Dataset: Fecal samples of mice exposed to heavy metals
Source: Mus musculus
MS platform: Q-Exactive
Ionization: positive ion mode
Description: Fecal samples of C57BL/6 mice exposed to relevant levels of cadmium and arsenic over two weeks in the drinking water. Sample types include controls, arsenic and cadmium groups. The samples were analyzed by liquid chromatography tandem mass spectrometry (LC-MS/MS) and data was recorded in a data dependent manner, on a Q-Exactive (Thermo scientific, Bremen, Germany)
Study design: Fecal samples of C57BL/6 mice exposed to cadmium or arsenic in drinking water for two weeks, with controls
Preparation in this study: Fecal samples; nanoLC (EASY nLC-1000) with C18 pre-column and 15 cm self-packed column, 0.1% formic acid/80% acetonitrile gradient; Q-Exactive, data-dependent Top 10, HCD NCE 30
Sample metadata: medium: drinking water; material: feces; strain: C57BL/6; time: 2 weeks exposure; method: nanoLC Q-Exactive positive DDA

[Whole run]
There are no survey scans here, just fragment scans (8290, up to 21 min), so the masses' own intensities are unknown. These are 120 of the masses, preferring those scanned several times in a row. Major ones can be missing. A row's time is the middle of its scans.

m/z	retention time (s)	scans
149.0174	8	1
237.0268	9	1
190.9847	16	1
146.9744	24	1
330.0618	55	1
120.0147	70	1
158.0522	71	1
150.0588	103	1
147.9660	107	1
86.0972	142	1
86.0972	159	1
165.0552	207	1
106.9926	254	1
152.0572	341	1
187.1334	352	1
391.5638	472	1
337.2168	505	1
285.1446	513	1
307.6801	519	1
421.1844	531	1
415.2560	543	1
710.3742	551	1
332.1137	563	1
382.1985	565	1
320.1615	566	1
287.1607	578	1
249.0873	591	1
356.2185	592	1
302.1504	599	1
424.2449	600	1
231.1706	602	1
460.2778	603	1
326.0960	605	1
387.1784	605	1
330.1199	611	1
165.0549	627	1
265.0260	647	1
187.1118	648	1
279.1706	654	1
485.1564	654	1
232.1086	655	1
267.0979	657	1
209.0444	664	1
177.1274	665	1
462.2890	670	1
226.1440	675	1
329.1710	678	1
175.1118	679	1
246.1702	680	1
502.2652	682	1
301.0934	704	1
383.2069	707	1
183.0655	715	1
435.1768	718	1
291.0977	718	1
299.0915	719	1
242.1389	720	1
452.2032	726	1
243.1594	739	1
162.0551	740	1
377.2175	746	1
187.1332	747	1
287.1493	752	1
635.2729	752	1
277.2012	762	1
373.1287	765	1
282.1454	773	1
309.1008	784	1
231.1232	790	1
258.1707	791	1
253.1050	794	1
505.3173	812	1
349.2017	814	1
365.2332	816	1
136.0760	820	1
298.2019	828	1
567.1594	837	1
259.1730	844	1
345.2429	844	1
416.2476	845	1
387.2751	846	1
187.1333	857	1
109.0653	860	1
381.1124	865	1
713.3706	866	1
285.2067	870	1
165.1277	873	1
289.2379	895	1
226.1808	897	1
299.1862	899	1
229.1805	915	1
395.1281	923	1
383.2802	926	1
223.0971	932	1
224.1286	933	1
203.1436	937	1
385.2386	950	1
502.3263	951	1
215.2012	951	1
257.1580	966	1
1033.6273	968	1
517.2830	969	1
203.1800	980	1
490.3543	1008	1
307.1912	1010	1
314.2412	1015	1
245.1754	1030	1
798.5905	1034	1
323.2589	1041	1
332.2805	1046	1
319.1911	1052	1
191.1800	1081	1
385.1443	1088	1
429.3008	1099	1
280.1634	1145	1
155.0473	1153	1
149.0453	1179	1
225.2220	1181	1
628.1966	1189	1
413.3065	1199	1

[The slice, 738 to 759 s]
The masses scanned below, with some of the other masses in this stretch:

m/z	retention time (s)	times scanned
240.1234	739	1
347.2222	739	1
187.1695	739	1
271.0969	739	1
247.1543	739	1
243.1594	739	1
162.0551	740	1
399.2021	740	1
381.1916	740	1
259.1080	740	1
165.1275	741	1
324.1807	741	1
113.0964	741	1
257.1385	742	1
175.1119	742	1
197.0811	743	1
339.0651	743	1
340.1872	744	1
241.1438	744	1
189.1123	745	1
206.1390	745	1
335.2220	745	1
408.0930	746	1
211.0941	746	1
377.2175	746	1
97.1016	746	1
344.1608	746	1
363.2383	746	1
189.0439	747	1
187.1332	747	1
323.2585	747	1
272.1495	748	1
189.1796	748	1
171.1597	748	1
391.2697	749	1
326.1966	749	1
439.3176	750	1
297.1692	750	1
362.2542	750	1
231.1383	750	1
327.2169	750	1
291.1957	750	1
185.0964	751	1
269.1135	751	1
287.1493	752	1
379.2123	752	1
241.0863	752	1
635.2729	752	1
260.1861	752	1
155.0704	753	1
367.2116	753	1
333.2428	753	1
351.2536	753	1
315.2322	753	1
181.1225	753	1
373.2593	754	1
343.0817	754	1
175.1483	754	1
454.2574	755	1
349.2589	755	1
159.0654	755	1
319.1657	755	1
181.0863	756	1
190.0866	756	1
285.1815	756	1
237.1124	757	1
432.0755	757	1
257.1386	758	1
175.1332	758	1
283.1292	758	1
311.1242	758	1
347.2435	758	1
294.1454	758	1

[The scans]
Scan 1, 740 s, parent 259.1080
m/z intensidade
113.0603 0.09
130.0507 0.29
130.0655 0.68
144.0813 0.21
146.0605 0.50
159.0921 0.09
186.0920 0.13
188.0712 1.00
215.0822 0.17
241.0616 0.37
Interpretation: Ion C14H15N2O3+, likely [M+H]+ of C14H14N2O3; structure open. Estimated probability 0.84.
Peak assignments: m/z 215.0822 C12H11N2O2+ (loss of C2H4O); m/z 188.0712 C11H10NO2+ (loss of C3H5NO); m/z 186.0920 C12H12NO+ (loss of C2H3NO2); m/z 159.0921 C10H11N2+ (loss of C4H4O3); m/z 146.0605 C9H8NO+ (loss of C5H7NO2); m/z 144.0813 C10H10N+ (loss of C4H5NO3); m/z 130.0655 C9H8N+ (loss of C5H7NO3); m/z 130.0507 C5H8NO3+ (loss of C9H7N); m/z 113.0603 C6H9O2+ (loss of C8H6N2O)

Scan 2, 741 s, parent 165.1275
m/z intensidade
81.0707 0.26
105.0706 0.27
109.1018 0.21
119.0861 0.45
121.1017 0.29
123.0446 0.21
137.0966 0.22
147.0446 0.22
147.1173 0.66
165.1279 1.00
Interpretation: Level 4: C11H17O+.
Peak assignments: m/z 165.1279 C11H17O+ precursor; m/z 147.1173 C11H15+ (loss of H2O); m/z 137.0966 C9H13O+ (loss of C2H4); m/z 121.1017 C9H13+ (loss of C2H4O); m/z 119.0861 C9H11+ (loss of C2H6O); m/z 109.1018 C8H13+ (loss of C3H4O); m/z 105.0706 C8H9+ (loss of C3H8O); m/z 81.0707 C6H9+ (loss of C5H8O)

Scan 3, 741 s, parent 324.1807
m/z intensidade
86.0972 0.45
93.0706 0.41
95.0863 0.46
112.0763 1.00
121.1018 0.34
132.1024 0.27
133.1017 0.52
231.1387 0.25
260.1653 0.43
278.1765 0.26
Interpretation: Ion C17H26NO5+, likely [M+H]+ of C17H25NO5; structure open. Estimated probability 0.83.
Peak assignments: m/z 278.1765 C16H24NO3+ (loss of CH2O2); m/z 260.1653 C16H22NO2+ (loss of CH2O2 + H2O); m/z 231.1387 C15H19O2+ (loss of C2H7NO3); m/z 133.1017 C10H13+ (loss of C7H13NO5); m/z 132.1024 C6H14NO2+ (loss of C11H12O3); m/z 121.1018 C9H13+; m/z 112.0763 C6H10NO+; m/z 95.0863 C7H11+; m/z 93.0706 C7H9+; m/z 86.0972 C5H12N+

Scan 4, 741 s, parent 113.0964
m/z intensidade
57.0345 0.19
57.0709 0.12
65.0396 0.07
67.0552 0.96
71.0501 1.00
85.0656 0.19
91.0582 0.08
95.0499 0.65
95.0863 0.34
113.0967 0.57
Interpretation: Ion C7H13O+, likely [M+H]+ of C7H12O; structure open. Estimated probability 0.77.
Candidates for C7H12O [M+H]+, with the chance of each: 4-Heptenal, CCC=CCCC=O (0.08); 1-Hepten-3-one, C=CC(=O)CCCC (0.04); 3-ethylpenta-1,4-dien-3-ol, C=CC(O)(C=C)CC (0.04); 1,6-Heptadien-4-ol, C=CCC(O)CC=C (0.03); other (0.81)
Peak assignments: m/z 113.0967 C7H13O+ precursor; m/z 95.0863 C7H11+ (loss of H2O); m/z 85.0656 C5H9O+ (loss of C2H4); m/z 71.0501 C4H7O+ (loss of C3H6); m/z 67.0552 C5H7+ (loss of C2H6O); m/z 65.0396 C5H5+; m/z 57.0709 C4H9+ (loss of C3H4O); m/z 57.0345 C3H5O+ (loss of C4H8)

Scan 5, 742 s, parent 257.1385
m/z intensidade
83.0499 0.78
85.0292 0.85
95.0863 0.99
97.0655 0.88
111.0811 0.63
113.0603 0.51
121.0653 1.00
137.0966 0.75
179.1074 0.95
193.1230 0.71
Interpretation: Composition C13H21O5+; not identified further. Estimated probability 0.99.
Peak assignments: m/z 193.1230 C12H17O2+ (loss of CH2O2 + H2O); m/z 179.1074 C11H15O2+ (loss of C2H6O3); m/z 137.0966 C9H13O+ (loss of C4H8O4); m/z 121.0653 C8H9O+ (loss of C5H12O4); m/z 113.0603 C6H9O2+ (loss of C7H12O3); m/z 111.0811 C7H11O+ (loss of C6H10O4); m/z 97.0655 C6H9O+ (loss of C7H12O4); m/z 95.0863 C7H11+ (loss of C6H10O5); m/z 85.0292 C4H5O2+ (loss of C9H16O3); m/z 83.0499 C5H7O+ (loss of C8H14O4)

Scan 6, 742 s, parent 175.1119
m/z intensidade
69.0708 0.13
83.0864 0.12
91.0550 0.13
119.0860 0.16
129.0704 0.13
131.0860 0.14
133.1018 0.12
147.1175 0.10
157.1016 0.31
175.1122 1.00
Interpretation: Composition C12H15O+; not identified further. Estimated probability 1.00.
Peak assignments: m/z 175.1122 C12H15O+ precursor; m/z 157.1016 C12H13+ (loss of H2O); m/z 147.1175 C11H15+ (loss of CO); m/z 133.1018 C10H13+ (loss of C2H2O); m/z 131.0860 C10H11+ (loss of C2H4O); m/z 129.0704 C10H9+ (loss of C2H6O); m/z 119.0860 C9H11+ (loss of C3H4O); m/z 91.0550 C7H7+ (loss of C5H8O); m/z 83.0864 C6H11+ (loss of C6H4O); m/z 69.0708 C5H9+ (loss of C7H6O)

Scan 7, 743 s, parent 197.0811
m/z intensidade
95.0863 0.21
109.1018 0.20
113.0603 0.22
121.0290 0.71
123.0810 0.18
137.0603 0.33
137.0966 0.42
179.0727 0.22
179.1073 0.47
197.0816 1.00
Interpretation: Ion C10H13O4+, likely [M+H]+ of C10H12O4; structure open. Estimated probability 0.85.
Candidates for C10H12O4 [M+H]+, with the chance of each: Cantharidin, CC12C(=O)OC(=O)C1(C)C1CCC2O1 (0.14); other (0.86)
Peak assignments: m/z 197.0816 C10H13O4+ precursor; m/z 137.0603 C8H9O2+ (loss of C2H4O2); m/z 123.0810 C8H11O+ (loss of C2H2O3); m/z 121.0290 C7H5O2+ (loss of C3H8O2); m/z 113.0603 C6H9O2+ (loss of C4H4O2); m/z 109.1018 C8H13+ (loss of C2O4); m/z 95.0863 C7H11+ (loss of C3H2O4)

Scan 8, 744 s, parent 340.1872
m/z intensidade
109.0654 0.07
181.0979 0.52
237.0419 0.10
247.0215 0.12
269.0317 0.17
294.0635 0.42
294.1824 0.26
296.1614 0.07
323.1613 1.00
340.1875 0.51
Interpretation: Ion C16H26N3O5+, likely [M+H]+ of C16H25N3O5; structure open. Estimated probability 0.74.
Peak assignments: m/z 340.1875 C16H26N3O5+ precursor; m/z 323.1613 C16H23N2O5+ (loss of NH3); m/z 296.1614 C14H22N3O4+ (loss of C2H4O); m/z 294.1824 C15H24N3O3+ (loss of CH2O2); m/z 181.0979 C9H13N2O2+ (loss of C7H13NO3); m/z 109.0654 C7H9O+

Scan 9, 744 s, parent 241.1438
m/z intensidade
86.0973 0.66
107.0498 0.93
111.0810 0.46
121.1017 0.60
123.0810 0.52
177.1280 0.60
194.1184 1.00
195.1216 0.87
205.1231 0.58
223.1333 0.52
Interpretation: Neutral losses: H2O to 223.1333, 2 H2O to 205.1231, CH2O2 + H2O to 177.1280. By mass alone: 121.1017 C9H13+, 111.0810 C7H11O+, 107.0498 C7H7O+, 86.0973 C5H12N+. No formula scored well. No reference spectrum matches.

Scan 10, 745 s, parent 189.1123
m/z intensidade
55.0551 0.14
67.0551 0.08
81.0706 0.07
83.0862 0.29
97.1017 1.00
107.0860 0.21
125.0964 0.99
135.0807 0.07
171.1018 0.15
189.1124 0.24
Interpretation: Putatively Azelaic acid (C9H16O4, [M+H]+): C(=O)(O)CCCCCCCC(=O)O.
Peak assignments: m/z 189.1124 C9H17O4+ precursor; m/z 171.1018 C9H15O3+ (loss of H2O); m/z 135.0807 C9H11O+ (loss of 3 H2O); m/z 125.0964 C8H13O+ (loss of CH2O2 + H2O); m/z 107.0860 C8H11+; m/z 97.1017 C7H13+ (loss of C2H4O4); m/z 83.0862 C6H11+ (loss of C3H6O4); m/z 81.0706 C6H9+ (loss of C3H8O4); m/z 67.0551 C5H7+ (loss of C4H10O4); m/z 55.0551 C4H7+ (loss of C5H10O4)

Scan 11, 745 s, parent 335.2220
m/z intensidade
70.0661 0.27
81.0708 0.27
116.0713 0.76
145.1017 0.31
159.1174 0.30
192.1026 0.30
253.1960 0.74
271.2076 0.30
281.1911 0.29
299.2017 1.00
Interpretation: Neutral losses: 2 H2O to 299.2017, 3 H2O to 281.1911, CH2O2 + H2O to 271.2076. By mass alone: 159.1174 C12H15+, 145.1017 C11H13+, 116.0713 C5H10NO2+, 81.0708 C6H9+, 70.0661 C4H8N+. No formula scored well. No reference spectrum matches.

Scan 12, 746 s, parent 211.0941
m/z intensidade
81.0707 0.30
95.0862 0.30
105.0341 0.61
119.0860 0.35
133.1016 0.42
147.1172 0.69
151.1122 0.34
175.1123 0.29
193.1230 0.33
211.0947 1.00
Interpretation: Appears at about the same time as scan 10, and the two masses fit one molecule, C9H16O4, as [M+H]+ there and [M+Na]+ here. That would make the ion C9H16NaO4+.
Peak assignments: m/z 211.0947 C9H16NaO4+ precursor; m/z 119.0860 C9H11+; m/z 105.0341 C7H5O+; m/z 95.0862 C7H11+ (loss of C2H5NaO4); m/z 81.0707 C6H9+ (loss of C3H7NaO4)

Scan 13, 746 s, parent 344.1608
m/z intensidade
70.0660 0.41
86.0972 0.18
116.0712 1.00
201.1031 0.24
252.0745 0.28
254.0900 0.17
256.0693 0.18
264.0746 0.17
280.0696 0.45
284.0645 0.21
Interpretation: Ion C18H22N3O4+, likely [M+H]+ of C18H21N3O4; structure open. Estimated probability 0.82.
Candidates for C18H21N3O4 [M+H]+, with the chance of each: CC(=O)NC(Cc1c[nH]c2ccccc12)C(=O)N1CCCC1C(=O)O (in silico) (0.10); other (0.90)
Peak assignments: m/z 201.1031 C12H13N2O+ (loss of C6H9NO3); m/z 116.0712 C5H10NO2+; m/z 86.0972 C5H12N+; m/z 70.0660 C4H8N+

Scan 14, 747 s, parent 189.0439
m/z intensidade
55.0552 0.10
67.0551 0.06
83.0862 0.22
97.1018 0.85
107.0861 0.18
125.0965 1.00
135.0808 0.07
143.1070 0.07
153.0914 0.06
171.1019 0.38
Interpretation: By mass alone: 67.0551 C5H7+, 55.0552 C4H7+. No formula scored well. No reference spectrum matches.

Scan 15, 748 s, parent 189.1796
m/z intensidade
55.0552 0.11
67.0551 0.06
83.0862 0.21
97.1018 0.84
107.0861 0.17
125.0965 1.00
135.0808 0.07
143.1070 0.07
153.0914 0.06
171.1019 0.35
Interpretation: No formula scored well. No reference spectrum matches.

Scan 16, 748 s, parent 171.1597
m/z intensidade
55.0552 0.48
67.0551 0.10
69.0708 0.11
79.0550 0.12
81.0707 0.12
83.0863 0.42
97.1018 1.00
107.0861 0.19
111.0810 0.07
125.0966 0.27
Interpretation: No formula scored well. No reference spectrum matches.

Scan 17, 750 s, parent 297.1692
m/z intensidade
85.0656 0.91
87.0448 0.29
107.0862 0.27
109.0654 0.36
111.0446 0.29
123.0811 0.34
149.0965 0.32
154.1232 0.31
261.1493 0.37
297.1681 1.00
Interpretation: Neutral losses: 2 H2O to 261.1493. By mass alone: 109.0654 C7H9O+, 107.0862 C8H11+, 87.0448 C4H7O2+, 85.0656 C5H9O+. No formula scored well. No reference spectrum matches.

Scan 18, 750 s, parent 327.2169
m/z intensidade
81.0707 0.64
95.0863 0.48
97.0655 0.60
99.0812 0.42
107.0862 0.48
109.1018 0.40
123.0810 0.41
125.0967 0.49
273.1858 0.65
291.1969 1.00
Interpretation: Ion C18H31O5+, likely [M+H]+ of C18H30O5; structure open. Estimated probability 0.78.
Peak assignments: m/z 291.1969 C18H27O3+ (loss of 2 H2O); m/z 273.1858 C18H25O2+ (loss of 3 H2O); m/z 125.0967 C8H13O+; m/z 123.0810 C8H11O+; m/z 109.1018 C8H13+; m/z 107.0862 C8H11+; m/z 99.0812 C6H11O+; m/z 97.0655 C6H9O+; m/z 95.0863 C7H11+; m/z 81.0707 C6H9+

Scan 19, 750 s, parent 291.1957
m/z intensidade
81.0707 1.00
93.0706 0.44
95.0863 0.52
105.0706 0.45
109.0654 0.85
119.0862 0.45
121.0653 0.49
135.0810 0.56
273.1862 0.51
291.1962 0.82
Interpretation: Composition C18H27O3+; not identified further. Estimated probability 1.00.
Peak assignments: m/z 291.1962 C18H27O3+ precursor; m/z 273.1862 C18H25O2+ (loss of H2O); m/z 135.0810 C9H11O+ (loss of C9H16O2); m/z 121.0653 C8H9O+ (loss of C10H18O2); m/z 119.0862 C9H11+ (loss of C9H16O3); m/z 109.0654 C7H9O+ (loss of C11H18O2); m/z 105.0706 C8H9+ (loss of C10H18O3); m/z 95.0863 C7H11+ (loss of C11H16O3); m/z 93.0706 C7H9+ (loss of C11H18O3); m/z 81.0707 C6H9+

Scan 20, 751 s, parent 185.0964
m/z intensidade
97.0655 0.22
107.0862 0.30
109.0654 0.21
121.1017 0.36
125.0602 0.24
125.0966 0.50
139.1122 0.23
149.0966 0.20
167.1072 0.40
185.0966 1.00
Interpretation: Best ion formula, uncertain: C13H13O+. The call may need more than this one scan.

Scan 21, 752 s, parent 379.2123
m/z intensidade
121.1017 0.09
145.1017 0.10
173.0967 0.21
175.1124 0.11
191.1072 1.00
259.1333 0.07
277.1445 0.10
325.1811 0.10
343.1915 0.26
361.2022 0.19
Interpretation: Composition C21H31O6+; not identified further. Estimated probability 0.98.
Peak assignments: m/z 361.2022 C21H29O5+ (loss of H2O); m/z 343.1915 C21H27O4+ (loss of 2 H2O); m/z 325.1811 C21H25O3+ (loss of 3 H2O); m/z 277.1445 C16H21O4+ (loss of C5H10O2); m/z 259.1333 C16H19O3+ (loss of C5H12O3); m/z 191.1072 C12H15O2+ (loss of C9H16O4); m/z 175.1124 C12H15O+; m/z 173.0967 C12H13O+; m/z 145.1017 C11H13+; m/z 121.1017 C9H13+

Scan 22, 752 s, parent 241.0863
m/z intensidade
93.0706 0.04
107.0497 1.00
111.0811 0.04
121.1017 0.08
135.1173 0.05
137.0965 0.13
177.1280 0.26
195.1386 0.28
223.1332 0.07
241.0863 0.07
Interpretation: Composition C15H13O3+; not identified further. Estimated probability 0.98.
Candidates for C15H14O4 [M+H-H2O]+, with the chance of each: tetrahydrodaidzein, Oc1ccc(C2COc3cc(O)ccc3C2O)cc1 (0.14); other (0.86)
Peak assignments: m/z 241.0863 C15H13O3+ precursor; m/z 107.0497 C7H7O+ (loss of C8H6O2); m/z 93.0706 C7H9+ (loss of C8H4O3)

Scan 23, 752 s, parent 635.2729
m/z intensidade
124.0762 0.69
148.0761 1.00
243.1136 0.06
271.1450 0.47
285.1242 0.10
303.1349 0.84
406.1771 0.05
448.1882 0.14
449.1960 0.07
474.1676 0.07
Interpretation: Ion C33H39N4O9+, likely [M+H]+ of C33H38N4O9; structure open. Estimated probability 0.99.
Peak assignments: m/z 474.1676 C26H24N3O6+ (loss of C7H15NO3); m/z 449.1960 C22H29N2O8+ (loss of C11H10N2O); m/z 448.1882 C25H26N3O5+ (loss of C8H13NO4); m/z 406.1771 C23H24N3O4+; m/z 303.1349 C16H19N2O4+; m/z 285.1242 C16H17N2O3+; m/z 271.1450 C16H19N2O2+; m/z 243.1136 C14H15N2O2+; m/z 148.0761 C9H10NO+; m/z 124.0762 C7H10NO+

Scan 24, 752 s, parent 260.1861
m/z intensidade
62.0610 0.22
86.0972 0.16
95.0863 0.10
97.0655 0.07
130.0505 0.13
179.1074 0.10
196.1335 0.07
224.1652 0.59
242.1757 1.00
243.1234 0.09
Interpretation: Composition C13H26NO4+; not identified further. Estimated probability 0.99.
Peak assignments: m/z 242.1757 C13H24NO3+ (loss of H2O); m/z 224.1652 C13H22NO2+ (loss of 2 H2O); m/z 196.1335 C11H18NO2+; m/z 179.1074 C11H15O2+; m/z 130.0505 C5H8NO3+ (loss of C8H18O); m/z 97.0655 C6H9O+ (loss of C7H17NO3); m/z 95.0863 C7H11+ (loss of C6H15NO4); m/z 86.0972 C5H12N+ (loss of C8H14O4); m/z 62.0610 C2H8NO+ (loss of C11H18O3)

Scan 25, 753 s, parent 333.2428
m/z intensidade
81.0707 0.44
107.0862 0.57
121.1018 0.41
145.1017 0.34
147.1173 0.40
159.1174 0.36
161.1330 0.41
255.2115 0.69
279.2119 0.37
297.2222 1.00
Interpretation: Ion C21H33O3+, likely [M+H]+ of C21H32O3; structure open. Estimated probability 0.92.
Peak assignments: m/z 297.2222 C21H29O+ (loss of 2 H2O); m/z 279.2119 C21H27+ (loss of 3 H2O); m/z 255.2115 C19H27+ (loss of C2H6O3); m/z 161.1330 C12H17+ (loss of C9H16O3); m/z 159.1174 C12H15+ (loss of C9H18O3); m/z 147.1173 C11H15+ (loss of C10H18O3); m/z 145.1017 C11H13+ (loss of C10H20O3); m/z 121.1018 C9H13+; m/z 107.0862 C8H11+; m/z 81.0707 C6H9+

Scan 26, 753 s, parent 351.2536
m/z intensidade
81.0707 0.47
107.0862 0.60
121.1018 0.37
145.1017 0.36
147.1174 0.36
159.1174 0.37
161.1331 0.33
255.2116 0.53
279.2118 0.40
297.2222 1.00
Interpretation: Ion C21H35O4+, likely [M+H]+ of C21H34O4; structure open. Estimated probability 0.86.
Peak assignments: m/z 297.2222 C21H29O+ (loss of 3 H2O); m/z 279.2118 C21H27+; m/z 255.2116 C19H27+; m/z 161.1331 C12H17+ (loss of C9H18O4); m/z 159.1174 C12H15+ (loss of C9H20O4); m/z 147.1174 C11H15+; m/z 145.1017 C11H13+; m/z 121.1018 C9H13+; m/z 107.0862 C8H11+; m/z 81.0707 C6H9+

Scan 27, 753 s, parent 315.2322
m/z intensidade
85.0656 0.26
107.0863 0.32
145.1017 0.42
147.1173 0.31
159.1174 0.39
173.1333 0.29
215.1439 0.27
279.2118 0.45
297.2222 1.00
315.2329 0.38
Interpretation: Appears at about the same time as scan 25, and the two masses fit one molecule, C21H32O3, as [M+H]+ there and [M+H-H2O]+ here. From this scan alone: Neutral losses: H2O to 297.2222, 2 H2O to 279.2118. By mass alone: 173.1333 C13H17+, 159.1174 C12H15+, 147.1173 C11H15+, 145.1017 C11H13+, 107.0863 C8H11+, 85.0656 C5H9O+. No formula scored well. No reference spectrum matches.

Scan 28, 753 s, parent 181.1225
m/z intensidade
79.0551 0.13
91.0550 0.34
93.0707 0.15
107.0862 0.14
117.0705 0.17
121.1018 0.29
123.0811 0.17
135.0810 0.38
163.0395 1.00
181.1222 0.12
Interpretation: Composition C11H17O2+; not identified further. Estimated probability 1.00.
Peak assignments: m/z 181.1222 C11H17O2+ precursor; m/z 135.0810 C9H11O+ (loss of C2H6O); m/z 123.0811 C8H11O+ (loss of C3H6O); m/z 121.1018 C9H13+ (loss of C2H4O2); m/z 117.0705 C9H9+; m/z 107.0862 C8H11+ (loss of C3H6O2); m/z 93.0707 C7H9+ (loss of C4H8O2); m/z 91.0550 C7H7+ (loss of C4H10O2); m/z 79.0551 C6H7+ (loss of C5H10O2)

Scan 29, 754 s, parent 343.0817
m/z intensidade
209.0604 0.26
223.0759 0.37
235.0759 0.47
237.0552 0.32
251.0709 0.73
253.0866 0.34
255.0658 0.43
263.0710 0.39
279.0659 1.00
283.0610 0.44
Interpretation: Composition C18H15O7+; not identified further. Estimated probability 0.95.
Peak assignments: m/z 283.0610 C16H11O5+ (loss of C2H4O2); m/z 279.0659 C17H11O4+ (loss of CH2O2 + H2O); m/z 263.0710 C17H11O3+ (loss of CH4O4); m/z 255.0658 C15H11O4+ (loss of C3H4O3); m/z 253.0866 C16H13O3+ (loss of C2H2O4); m/z 251.0709 C16H11O3+ (loss of C2H4O4); m/z 237.0552 C15H9O3+ (loss of C3H6O4); m/z 235.0759 C16H11O2+ (loss of C2H4O5); m/z 223.0759 C15H11O2+ (loss of C3H4O5); m/z 209.0604 C14H9O2+ (loss of C4H6O5)

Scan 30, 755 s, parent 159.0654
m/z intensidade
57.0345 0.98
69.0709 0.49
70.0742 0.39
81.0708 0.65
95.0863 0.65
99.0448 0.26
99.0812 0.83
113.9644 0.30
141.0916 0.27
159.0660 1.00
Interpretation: Composition C7H11O4+; not identified further. Estimated probability 0.99.
Peak assignments: m/z 159.0660 C7H11O4+ precursor; m/z 99.0448 C5H7O2+ (loss of C2H4O2); m/z 81.0708 C6H9+ (loss of CH2O4); m/z 69.0709 C5H9+ (loss of C2H2O4); m/z 57.0345 C3H5O+ (loss of C4H6O3)

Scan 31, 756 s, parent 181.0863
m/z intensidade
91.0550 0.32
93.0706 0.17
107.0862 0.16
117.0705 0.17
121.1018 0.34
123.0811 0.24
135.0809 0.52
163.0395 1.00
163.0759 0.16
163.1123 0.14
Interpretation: Composition C10H13O3+; not identified further. Estimated probability 1.00.
Peak assignments: m/z 163.0759 C10H11O2+ (loss of H2O); m/z 135.0809 C9H11O+ (loss of CH2O2); m/z 123.0811 C8H11O+ (loss of C2H2O2); m/z 117.0705 C9H9+ (loss of CH2O2 + H2O); m/z 107.0862 C8H11+ (loss of C2H2O3); m/z 93.0706 C7H9+ (loss of C3H4O3); m/z 91.0550 C7H7+ (loss of C3H6O3)

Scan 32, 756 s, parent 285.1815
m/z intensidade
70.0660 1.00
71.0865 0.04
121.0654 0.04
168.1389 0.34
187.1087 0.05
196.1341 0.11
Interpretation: Ion C14H25N2O4+, likely [M+H]+ of C14H24N2O4; structure open. Estimated probability 0.80. Class: Carboxylic acids and derivatives.
Peak assignments: m/z 196.1341 C11H18NO2+ (loss of C3H7NO2); m/z 187.1087 C8H15N2O3+ (loss of C6H10O); m/z 168.1389 C10H18NO+ (loss of C4H7NO3); m/z 121.0654 C8H9O+ (loss of C6H16N2O3); m/z 71.0865 C5H11+; m/z 70.0660 C4H8N+

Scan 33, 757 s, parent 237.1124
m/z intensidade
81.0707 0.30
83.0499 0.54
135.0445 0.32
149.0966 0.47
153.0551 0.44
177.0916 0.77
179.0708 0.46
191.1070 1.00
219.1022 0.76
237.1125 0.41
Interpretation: Composition C13H17O4+; not identified further. Estimated probability 1.00.
Peak assignments: m/z 237.1125 C13H17O4+ precursor; m/z 219.1022 C13H15O3+ (loss of H2O); m/z 191.1070 C12H15O2+ (loss of CH2O2); m/z 179.0708 C10H11O3+ (loss of C3H6O); m/z 177.0916 C11H13O2+ (loss of C2H4O2); m/z 153.0551 C8H9O3+ (loss of C5H8O); m/z 149.0966 C10H13O+ (loss of C3H4O3); m/z 135.0445 C8H7O2+ (loss of C5H10O2); m/z 83.0499 C5H7O+ (loss of C8H10O3); m/z 81.0707 C6H9+ (loss of C7H8O4)

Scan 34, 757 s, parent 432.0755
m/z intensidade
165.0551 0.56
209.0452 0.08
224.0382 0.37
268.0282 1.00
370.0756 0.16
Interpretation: Tentative formulas, best first: C20H18NO8S+ 0.86. Under C20H18NO8S+: peaks explained: 370.0756 C19H16NO5S+, 268.0282 C11H10NO5S+, 224.0382 C10H10NO3S+, 209.0452 C10H9O5+, 165.0551 C9H9O3+. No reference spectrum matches.

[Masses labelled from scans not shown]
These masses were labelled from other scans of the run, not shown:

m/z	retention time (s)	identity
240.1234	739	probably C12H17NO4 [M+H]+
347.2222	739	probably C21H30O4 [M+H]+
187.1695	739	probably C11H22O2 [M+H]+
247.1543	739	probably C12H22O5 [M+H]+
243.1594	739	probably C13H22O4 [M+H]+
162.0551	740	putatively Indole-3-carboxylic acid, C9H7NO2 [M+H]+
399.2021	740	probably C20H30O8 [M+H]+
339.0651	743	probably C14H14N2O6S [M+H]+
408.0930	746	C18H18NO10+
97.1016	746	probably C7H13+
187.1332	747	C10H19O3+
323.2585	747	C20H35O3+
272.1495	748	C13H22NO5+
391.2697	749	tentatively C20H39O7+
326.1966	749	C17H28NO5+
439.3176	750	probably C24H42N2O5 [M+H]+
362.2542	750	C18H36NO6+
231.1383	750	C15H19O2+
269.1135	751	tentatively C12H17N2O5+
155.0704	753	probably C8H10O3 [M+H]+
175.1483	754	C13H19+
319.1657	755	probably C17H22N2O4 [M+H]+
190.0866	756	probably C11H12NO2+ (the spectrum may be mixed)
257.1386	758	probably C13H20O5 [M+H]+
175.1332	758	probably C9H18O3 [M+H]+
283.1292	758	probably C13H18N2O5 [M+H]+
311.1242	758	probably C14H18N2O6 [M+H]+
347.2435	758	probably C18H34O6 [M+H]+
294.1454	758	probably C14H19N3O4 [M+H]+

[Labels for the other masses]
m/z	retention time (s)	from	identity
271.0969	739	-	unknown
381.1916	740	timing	probably [M+H-H2O]+ of the molecule that gives 399.2021 (C20H30O8)
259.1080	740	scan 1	probably C14H14N2O3 [M+H]+
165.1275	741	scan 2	C11H17O+
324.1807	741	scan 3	probably C17H25NO5 [M+H]+
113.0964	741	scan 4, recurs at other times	probably C7H12O [M+H]+ (perhaps background, or a peak's tail)
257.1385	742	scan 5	C13H21O5+
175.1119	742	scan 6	C12H15O+
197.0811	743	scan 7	probably C10H12O4 [M+H]+
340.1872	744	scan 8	probably C16H25N3O5 [M+H]+
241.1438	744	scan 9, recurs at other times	unknown (perhaps background, or a peak's tail)
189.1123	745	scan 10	putatively Azelaic acid, C9H16O4 [M+H]+
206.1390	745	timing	probably [M+NH4]+ of the molecule that gives 189.1123 (putatively Azelaic acid)
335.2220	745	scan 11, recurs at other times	unknown (perhaps background, or a peak's tail)
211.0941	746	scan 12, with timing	probably [M+Na]+ of the molecule that gives 189.1123 (putatively Azelaic acid)
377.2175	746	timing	probably [2M+H]+ of the molecule that gives 189.1123 (putatively Azelaic acid)
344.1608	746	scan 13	probably C18H21N3O4 [M+H]+
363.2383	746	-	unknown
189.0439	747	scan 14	unknown
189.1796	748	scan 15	unknown
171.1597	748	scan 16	unknown
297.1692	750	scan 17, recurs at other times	unknown (perhaps background, or a peak's tail)
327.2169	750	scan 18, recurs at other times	probably C18H30O5 [M+H]+ (perhaps background, or a peak's tail)
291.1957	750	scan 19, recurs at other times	C18H27O3+ (perhaps background, or a peak's tail)
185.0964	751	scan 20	tentatively C13H13O+
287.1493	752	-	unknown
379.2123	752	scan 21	C21H31O6+
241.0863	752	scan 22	C15H13O3+
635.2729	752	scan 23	probably C33H38N4O9 [M+H]+
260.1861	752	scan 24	C13H26NO4+
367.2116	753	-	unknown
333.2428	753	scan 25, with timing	probably [M+H-H2O]+ of the molecule that gives 351.2536 (C21H34O4)
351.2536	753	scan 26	probably C21H34O4 [M+H]+
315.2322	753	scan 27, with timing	probably [M+H-2H2O]+ of the molecule that gives 351.2536 (C21H34O4)
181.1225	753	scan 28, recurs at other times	C11H17O2+ (perhaps background, or a peak's tail)
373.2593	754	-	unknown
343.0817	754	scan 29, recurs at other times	C18H15O7+ (perhaps background, or a peak's tail)
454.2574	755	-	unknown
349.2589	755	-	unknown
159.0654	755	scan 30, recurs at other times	C7H11O4+ (perhaps background, or a peak's tail)
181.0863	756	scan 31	C10H13O3+
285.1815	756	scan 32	probably C14H24N2O4 [M+H]+
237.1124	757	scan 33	C13H17O4+
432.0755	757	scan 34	unknown

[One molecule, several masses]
- At 740 s, 2 masses probably come from one molecule, C20H30O8: 399.2021 [M+H]+ and 381.1916 [M+H-H2O]+.
- At 745 s, 4 masses probably come from one molecule, putatively Azelaic acid (C9H16O4): 189.1123 [M+H]+, 211.0941 [M+Na]+, 206.1390 [M+NH4]+ and 377.2175 [2M+H]+.
- At 753 s, 3 masses probably come from one molecule, C21H34O4: 351.2536 [M+H]+, 333.2428 [M+H-H2O]+ and 315.2322 [M+H-2H2O]+.